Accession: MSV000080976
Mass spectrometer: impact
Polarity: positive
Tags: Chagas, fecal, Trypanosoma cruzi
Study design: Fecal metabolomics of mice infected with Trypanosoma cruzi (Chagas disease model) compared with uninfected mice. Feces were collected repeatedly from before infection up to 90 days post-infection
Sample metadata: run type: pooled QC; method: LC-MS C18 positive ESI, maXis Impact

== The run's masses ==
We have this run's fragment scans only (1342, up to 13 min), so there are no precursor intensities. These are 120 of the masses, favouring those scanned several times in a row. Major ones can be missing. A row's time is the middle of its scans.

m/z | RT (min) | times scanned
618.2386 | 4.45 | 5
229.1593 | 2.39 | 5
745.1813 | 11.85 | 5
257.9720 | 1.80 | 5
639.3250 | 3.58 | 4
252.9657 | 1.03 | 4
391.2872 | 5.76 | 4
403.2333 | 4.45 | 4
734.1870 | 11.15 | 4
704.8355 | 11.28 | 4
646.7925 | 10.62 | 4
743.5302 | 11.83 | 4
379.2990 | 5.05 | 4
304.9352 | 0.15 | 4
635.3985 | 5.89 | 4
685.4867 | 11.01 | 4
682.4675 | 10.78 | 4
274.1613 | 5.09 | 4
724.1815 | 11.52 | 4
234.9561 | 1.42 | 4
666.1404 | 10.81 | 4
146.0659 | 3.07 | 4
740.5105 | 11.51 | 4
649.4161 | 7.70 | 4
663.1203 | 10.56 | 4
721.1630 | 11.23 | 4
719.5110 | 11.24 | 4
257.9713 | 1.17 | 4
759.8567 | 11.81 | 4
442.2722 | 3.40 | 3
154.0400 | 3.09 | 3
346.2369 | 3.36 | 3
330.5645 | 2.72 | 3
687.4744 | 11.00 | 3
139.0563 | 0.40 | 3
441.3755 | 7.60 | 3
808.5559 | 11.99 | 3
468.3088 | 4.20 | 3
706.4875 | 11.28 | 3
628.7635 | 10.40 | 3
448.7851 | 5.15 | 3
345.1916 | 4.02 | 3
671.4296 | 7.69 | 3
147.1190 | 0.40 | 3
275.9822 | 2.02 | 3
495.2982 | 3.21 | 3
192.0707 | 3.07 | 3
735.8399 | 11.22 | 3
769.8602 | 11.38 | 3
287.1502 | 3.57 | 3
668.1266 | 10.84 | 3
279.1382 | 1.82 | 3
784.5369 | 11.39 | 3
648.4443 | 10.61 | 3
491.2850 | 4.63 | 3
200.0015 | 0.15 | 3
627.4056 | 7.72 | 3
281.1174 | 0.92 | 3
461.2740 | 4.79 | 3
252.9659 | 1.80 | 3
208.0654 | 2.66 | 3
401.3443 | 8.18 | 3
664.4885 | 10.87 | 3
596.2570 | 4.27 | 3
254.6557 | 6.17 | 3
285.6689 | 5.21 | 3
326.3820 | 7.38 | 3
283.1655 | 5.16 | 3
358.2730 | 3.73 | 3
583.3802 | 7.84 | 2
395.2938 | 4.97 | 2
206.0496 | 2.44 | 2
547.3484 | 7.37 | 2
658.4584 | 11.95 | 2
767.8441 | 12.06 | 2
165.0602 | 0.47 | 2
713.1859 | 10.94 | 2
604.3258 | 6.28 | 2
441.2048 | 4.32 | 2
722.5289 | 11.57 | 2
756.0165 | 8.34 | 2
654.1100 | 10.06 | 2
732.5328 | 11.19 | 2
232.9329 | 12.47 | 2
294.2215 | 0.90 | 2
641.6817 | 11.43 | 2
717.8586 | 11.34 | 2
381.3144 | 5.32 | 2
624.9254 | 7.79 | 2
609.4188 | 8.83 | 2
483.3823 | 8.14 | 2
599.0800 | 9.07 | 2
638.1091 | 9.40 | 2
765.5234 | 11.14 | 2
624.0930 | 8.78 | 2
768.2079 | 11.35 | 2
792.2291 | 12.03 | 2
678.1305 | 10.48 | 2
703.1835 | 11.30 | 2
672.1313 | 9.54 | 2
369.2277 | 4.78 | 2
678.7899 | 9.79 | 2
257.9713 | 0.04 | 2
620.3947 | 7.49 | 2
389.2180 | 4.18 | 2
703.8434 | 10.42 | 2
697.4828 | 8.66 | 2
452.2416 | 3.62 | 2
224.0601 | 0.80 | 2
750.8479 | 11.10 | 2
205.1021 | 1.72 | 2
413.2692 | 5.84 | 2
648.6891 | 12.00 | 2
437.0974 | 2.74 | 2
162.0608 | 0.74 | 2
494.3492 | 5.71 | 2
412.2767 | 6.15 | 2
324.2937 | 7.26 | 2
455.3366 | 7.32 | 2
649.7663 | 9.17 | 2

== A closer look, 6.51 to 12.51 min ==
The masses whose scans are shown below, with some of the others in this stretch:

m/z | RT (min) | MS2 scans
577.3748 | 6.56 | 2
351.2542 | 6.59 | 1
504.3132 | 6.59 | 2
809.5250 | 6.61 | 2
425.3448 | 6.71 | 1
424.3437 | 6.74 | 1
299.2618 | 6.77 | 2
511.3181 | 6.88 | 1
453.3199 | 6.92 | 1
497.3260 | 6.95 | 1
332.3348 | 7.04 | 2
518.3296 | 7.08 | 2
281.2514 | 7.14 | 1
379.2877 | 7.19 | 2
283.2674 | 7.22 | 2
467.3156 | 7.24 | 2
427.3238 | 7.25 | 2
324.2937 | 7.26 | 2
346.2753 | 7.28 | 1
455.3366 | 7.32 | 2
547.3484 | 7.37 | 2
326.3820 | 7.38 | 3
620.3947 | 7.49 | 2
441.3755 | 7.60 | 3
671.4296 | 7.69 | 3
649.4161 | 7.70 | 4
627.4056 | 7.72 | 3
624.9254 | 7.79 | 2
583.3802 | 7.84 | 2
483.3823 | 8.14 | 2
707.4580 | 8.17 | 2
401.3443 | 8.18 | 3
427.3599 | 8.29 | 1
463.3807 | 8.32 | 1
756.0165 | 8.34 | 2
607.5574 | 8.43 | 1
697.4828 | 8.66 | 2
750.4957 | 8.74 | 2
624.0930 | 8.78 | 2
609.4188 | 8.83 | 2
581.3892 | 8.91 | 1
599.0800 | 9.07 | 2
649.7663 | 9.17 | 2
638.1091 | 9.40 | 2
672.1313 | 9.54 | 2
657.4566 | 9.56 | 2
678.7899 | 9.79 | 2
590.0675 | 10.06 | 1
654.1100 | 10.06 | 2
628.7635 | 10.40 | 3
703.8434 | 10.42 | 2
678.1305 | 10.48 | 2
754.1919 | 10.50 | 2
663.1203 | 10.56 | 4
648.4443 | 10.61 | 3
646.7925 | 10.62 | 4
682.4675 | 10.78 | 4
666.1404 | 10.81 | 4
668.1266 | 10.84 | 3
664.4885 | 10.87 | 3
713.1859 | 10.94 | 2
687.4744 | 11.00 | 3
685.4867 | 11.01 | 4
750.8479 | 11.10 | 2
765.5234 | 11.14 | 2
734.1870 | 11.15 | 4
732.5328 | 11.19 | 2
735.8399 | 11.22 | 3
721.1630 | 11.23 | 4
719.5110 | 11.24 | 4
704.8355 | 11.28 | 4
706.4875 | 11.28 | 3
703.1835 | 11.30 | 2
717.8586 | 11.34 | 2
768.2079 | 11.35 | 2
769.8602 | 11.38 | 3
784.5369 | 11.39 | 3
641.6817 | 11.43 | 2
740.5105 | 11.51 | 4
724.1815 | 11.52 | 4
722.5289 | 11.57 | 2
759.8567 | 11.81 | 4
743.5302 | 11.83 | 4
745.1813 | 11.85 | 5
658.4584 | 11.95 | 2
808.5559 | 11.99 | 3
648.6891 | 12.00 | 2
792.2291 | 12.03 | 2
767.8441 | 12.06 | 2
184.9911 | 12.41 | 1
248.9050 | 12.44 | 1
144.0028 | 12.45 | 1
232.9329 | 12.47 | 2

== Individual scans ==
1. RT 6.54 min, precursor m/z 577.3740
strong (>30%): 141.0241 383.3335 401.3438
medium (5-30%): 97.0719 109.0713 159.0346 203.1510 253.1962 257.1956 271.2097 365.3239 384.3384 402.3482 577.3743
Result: Ion C33H53O8+, likely [M+H]+ of C33H52O8; structure open. Likely class: Steroids and steroid derivatives.
Assigned peaks:
  253.1962 C19H25+
  271.2097 C19H27O+
  365.3239 C27H41+
  383.3335 C27H43O+ (loss of C6H10O7)
  401.3438 C27H45O2+ (loss of C6H8O6)
  577.3743 C33H53O8+ precursor

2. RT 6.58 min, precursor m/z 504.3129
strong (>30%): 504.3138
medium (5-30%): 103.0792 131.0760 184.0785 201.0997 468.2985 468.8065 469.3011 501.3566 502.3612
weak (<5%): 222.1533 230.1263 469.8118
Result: Best ion formula, uncertain: C25H47NO7P+. Possibly formed in the source.

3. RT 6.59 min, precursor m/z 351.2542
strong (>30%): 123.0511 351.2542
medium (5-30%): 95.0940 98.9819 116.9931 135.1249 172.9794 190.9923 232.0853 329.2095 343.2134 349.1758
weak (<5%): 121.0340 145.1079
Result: Best ion formula, uncertain: C19H36NaO4+. This ion alone may not settle the call.

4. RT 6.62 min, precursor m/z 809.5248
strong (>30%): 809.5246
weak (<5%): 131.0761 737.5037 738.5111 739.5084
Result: Best ion formula, uncertain: C39H78NaO15+. This ion alone may not settle the call.

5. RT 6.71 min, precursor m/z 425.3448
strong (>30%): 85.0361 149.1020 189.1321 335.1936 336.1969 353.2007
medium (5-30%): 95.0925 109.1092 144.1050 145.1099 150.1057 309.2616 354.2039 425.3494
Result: Best ion formula, uncertain: C29H45O2+. Much of the strong signal is not assigned to this ion.

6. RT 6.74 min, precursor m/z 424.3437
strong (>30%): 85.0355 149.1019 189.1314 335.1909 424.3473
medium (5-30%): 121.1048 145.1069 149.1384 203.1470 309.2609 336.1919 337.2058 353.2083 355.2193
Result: Best ion formula, uncertain: C25H46NO4+. A better scan would help confirm this. Much of the strong signal is not assigned to this ion.

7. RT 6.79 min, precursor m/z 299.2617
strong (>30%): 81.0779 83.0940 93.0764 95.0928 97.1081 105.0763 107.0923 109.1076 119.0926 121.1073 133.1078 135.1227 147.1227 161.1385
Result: Ion formula C18H35O3+; adduct and structure open. This ion alone may not settle the call. Much of the strong signal is not assigned to this ion.

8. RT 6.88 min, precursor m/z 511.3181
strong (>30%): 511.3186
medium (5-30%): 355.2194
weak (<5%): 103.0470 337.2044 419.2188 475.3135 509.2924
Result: Ion formula C26H49NaO6P+; adduct and structure open. This ion alone may not settle the call.

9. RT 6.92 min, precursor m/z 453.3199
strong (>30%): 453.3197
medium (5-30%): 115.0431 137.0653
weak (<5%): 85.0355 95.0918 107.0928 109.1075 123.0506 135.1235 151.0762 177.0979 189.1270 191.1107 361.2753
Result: Ion formula C24H46NaO6+; adduct and structure open. A better scan would help confirm this.

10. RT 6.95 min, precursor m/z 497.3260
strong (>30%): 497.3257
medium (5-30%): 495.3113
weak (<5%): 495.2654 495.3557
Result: Best ion formula, uncertain: C29H46NaO5+. A better scan would help confirm this.

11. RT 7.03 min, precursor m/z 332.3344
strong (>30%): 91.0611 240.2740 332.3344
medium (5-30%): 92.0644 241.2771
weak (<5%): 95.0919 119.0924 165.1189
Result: Ion formula C23H42N+; adduct and structure open. A better scan would help confirm this. Much of the strong signal is not assigned to this ion.

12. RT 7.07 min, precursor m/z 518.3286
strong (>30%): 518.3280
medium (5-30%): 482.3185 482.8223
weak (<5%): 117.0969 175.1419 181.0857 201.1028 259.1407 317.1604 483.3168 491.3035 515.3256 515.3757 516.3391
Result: Best ion formula, uncertain: C26H49NO7P+. A better scan would help confirm this.

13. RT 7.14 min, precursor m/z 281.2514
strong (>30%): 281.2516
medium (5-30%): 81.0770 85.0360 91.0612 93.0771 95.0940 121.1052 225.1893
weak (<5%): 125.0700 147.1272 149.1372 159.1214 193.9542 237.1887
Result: Best ion formula, uncertain: C18H33O2+. A better scan would help confirm this.

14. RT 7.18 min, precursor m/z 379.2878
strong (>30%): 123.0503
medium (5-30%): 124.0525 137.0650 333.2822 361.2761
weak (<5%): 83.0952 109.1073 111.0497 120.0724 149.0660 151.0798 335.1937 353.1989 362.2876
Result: Ion C23H39O4+, likely [M+H]+ of C23H38O4; structure open. Much of the strong signal is not assigned to this ion.

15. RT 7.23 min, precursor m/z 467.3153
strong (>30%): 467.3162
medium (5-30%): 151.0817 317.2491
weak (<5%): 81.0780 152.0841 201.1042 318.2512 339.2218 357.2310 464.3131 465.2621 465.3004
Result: Best ion formula, uncertain: C28H44NaO4+. A better scan would help confirm this.

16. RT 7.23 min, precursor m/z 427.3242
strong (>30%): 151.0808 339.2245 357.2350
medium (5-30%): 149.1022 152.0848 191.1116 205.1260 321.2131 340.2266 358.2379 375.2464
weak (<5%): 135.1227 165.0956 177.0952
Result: Best ion formula, uncertain: C28H43O3+. Much of the strong signal is not assigned to this ion.

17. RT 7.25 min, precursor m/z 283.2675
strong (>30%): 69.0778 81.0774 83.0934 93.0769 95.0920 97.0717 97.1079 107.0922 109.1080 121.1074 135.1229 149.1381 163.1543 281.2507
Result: Not annotated.

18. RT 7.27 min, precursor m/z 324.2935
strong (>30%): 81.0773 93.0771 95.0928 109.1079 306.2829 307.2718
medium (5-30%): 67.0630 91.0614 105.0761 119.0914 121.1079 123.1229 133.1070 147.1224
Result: Best ion formula, uncertain: C20H38NO2+. A better scan would help confirm this.

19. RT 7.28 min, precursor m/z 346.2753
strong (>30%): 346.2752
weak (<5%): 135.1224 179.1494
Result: Best ion formula, uncertain: C22H36NO2+. A better scan would help confirm this.

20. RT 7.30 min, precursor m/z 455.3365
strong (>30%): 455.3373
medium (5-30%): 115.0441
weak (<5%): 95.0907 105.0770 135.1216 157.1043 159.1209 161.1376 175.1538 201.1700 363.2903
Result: Best ion formula, uncertain: C24H48NaO6+. A better scan would help confirm this.

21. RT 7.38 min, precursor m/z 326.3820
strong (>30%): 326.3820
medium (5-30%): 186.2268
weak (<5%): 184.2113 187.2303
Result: Best ion formula, uncertain: C22H48N+. A better scan would help confirm this.

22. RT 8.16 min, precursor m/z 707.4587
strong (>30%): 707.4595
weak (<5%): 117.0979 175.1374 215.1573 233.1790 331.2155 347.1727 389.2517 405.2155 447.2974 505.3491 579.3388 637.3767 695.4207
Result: Best ion formula, uncertain: C34H68NaO13+. A better scan would help confirm this.

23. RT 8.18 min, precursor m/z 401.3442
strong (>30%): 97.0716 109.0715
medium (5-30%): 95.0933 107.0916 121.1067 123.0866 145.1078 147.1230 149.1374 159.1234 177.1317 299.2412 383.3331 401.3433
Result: Ion C27H45O2+, likely [M+H]+ of C27H44O2; structure open. Much of the strong signal is not assigned to this ion.

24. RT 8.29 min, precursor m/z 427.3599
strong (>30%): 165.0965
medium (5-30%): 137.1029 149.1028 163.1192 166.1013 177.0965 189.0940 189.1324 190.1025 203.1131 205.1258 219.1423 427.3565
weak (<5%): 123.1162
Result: Best ion formula, uncertain: C29H47O2+. A better scan would help confirm this. Much of the strong signal is not assigned to this ion.

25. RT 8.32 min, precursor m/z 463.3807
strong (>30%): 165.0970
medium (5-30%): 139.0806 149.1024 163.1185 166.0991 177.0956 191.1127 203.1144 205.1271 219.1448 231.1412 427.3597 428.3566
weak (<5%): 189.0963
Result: Best ion formula, uncertain: C29H51O4+. This ion alone may not settle the call. Much of the strong signal is not assigned to this ion.

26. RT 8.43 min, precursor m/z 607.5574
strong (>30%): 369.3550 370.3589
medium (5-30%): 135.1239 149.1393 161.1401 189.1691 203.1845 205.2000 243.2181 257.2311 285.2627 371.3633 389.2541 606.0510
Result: Low-mass fragments fit 161.1401 C6H17N4O+, 149.1393 C5H17N4O+.

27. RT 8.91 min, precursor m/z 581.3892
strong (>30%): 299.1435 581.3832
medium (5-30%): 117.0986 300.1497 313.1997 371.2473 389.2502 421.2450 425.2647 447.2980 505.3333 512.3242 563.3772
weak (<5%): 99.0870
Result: Ranked ion formulas (unconfirmed): C37H49N4O2+, score 0.09. Neutral losses: H2O to 563.3772.

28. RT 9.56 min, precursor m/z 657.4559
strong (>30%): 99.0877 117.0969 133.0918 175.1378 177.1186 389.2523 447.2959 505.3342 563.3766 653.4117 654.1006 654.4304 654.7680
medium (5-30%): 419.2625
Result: Best ion formula, uncertain: C34H66NaO10+. The call may need more than this one scan. Much of the strong signal is not assigned to this ion.

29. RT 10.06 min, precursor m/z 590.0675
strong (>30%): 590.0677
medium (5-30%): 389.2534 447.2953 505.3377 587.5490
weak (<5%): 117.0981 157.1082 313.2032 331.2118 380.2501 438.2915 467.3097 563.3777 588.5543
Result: Likely inorganic or metal-containing ion. A better scan would help confirm this.

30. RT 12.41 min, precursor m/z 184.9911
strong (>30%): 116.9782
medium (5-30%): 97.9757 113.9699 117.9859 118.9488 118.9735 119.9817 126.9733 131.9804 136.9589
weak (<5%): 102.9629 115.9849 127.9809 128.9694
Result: Likely inorganic or metal-containing ion.

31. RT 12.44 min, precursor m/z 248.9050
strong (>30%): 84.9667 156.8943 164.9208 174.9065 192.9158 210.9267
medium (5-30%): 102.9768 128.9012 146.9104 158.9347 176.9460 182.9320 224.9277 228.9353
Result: Likely inorganic or metal-containing ion.

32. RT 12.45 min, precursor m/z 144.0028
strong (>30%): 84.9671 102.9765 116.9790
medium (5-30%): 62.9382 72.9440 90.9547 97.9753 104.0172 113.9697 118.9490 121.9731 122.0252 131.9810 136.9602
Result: Likely inorganic or metal-containing ion.

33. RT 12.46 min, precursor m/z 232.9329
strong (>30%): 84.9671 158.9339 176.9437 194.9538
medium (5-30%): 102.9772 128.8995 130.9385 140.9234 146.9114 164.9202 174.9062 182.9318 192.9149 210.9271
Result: Likely inorganic or metal-containing ion.

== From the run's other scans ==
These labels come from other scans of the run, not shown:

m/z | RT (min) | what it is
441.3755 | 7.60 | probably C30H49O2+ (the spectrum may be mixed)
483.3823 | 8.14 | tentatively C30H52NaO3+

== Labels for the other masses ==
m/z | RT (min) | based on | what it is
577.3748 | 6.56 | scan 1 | probably C33H52O8 [M+H]+
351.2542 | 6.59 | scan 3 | tentatively C19H36NaO4+
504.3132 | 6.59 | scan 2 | tentatively C25H47NO7P+
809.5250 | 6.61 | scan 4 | tentatively C39H78NaO15+
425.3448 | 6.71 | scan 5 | tentatively C29H45O2+ (the spectrum may be mixed)
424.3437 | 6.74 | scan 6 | tentatively C25H46NO4+ (the spectrum may be mixed)
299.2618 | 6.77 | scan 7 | probably C18H35O3+ (the spectrum may be mixed)
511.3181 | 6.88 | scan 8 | probably C26H49NaO6P+
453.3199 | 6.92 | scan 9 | probably C24H46NaO6+
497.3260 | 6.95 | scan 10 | tentatively C29H46NaO5+
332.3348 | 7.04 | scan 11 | probably C23H42N+ (the spectrum may be mixed)
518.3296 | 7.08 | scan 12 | tentatively C26H49NO7P+, in a PEG-type series, so probably a contaminant
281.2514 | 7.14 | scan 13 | tentatively C18H33O2+
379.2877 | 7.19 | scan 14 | probably C23H38O4 [M+H]+ (the spectrum may be mixed)
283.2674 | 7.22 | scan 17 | not assigned
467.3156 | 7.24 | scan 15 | tentatively C28H44NaO4+
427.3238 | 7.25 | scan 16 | tentatively C28H43O3+ (the spectrum may be mixed)
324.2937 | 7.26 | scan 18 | tentatively C20H38NO2+
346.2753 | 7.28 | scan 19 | tentatively C22H36NO2+
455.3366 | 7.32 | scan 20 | tentatively C24H48NaO6+
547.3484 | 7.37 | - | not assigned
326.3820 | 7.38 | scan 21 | tentatively C22H48N+
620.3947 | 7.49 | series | probably a PEG-type polymer or detergent, one of a series 44.026 Da apart in neutral mass
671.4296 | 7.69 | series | probably a PEG-type polymer or detergent, one of a series 44.026 Da apart in neutral mass
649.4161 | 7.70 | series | probably a PEG-type polymer or detergent, one of a series 44.026 Da apart in neutral mass
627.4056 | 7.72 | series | probably a PEG-type polymer or detergent, one of a series 44.026 Da apart in neutral mass
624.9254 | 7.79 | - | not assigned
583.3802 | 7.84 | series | probably a PEG-type polymer or detergent, one of a series 44.026 Da apart in neutral mass
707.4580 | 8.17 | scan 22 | tentatively C34H68NaO13+
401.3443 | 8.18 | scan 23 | probably C27H44O2 [M+H]+ (the spectrum may be mixed)
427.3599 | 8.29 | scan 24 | tentatively C29H47O2+ (the spectrum may be mixed)
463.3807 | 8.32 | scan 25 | tentatively C29H51O4+ (the spectrum may be mixed)
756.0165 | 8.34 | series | probably a PEG-type polymer or detergent, one of a series 44.026 Da apart in neutral mass
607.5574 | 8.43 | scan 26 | not assigned
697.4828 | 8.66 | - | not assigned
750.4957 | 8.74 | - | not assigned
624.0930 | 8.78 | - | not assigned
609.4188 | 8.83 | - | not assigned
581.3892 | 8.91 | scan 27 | not assigned
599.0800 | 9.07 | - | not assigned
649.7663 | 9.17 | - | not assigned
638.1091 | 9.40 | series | probably a PEG-type polymer or detergent, one of a series 44.026 Da apart in neutral mass
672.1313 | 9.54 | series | probably a PEG-type polymer or detergent, one of a series 44.026 Da apart in neutral mass
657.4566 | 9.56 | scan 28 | tentatively C34H66NaO10+ (the spectrum may be mixed), in a PEG-type series, so probably a contaminant
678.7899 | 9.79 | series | probably a PEG-type polymer or detergent, one of a series 44.026 Da apart in neutral mass
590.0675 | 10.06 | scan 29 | probably an inorganic or metal-containing ion
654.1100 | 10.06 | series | probably a PEG-type polymer or detergent, one of a series 44.026 Da apart in neutral mass
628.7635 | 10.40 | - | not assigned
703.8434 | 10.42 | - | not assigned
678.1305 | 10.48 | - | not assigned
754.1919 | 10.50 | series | probably a PEG-type polymer or detergent, one of a series 44.026 Da apart in neutral mass
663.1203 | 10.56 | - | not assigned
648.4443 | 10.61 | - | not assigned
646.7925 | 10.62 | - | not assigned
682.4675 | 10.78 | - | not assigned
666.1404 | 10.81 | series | probably a PEG-type polymer or detergent, one of a series 44.026 Da apart in neutral mass
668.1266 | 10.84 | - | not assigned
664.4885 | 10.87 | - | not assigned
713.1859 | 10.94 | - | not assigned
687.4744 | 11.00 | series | probably a PEG-type polymer or detergent, one of a series 44.026 Da apart in neutral mass
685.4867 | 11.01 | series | probably a PEG-type polymer or detergent, one of a series 44.026 Da apart in neutral mass
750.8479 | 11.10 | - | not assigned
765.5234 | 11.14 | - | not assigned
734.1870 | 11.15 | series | probably a PEG-type polymer or detergent, one of a series 44.026 Da apart in neutral mass
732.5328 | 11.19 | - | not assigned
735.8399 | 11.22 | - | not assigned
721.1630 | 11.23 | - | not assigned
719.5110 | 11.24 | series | probably a PEG-type polymer or detergent, one of a series 44.026 Da apart in neutral mass
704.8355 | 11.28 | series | probably a PEG-type polymer or detergent, one of a series 44.026 Da apart in neutral mass
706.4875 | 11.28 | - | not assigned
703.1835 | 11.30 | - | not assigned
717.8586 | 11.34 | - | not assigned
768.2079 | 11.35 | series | probably a PEG-type polymer or detergent, one of a series 44.026 Da apart in neutral mass
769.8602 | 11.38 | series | probably a PEG-type polymer or detergent, one of a series 44.026 Da apart in neutral mass
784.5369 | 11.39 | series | probably a PEG-type polymer or detergent, one of a series 44.026 Da apart in neutral mass
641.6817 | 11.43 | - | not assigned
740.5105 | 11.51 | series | probably a PEG-type polymer or detergent, one of a series 44.026 Da apart in neutral mass
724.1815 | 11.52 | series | probably a PEG-type polymer or detergent, one of a series 44.026 Da apart in neutral mass
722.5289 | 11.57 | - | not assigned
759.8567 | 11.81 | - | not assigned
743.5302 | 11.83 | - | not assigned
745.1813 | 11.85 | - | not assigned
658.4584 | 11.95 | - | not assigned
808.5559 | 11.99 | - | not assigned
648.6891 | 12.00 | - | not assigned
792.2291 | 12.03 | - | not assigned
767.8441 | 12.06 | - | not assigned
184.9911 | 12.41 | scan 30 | probably an inorganic or metal-containing ion
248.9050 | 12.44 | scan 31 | probably an inorganic or metal-containing ion
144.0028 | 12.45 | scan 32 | probably an inorganic or metal-containing ion
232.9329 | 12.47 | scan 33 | probably an inorganic or metal-containing ion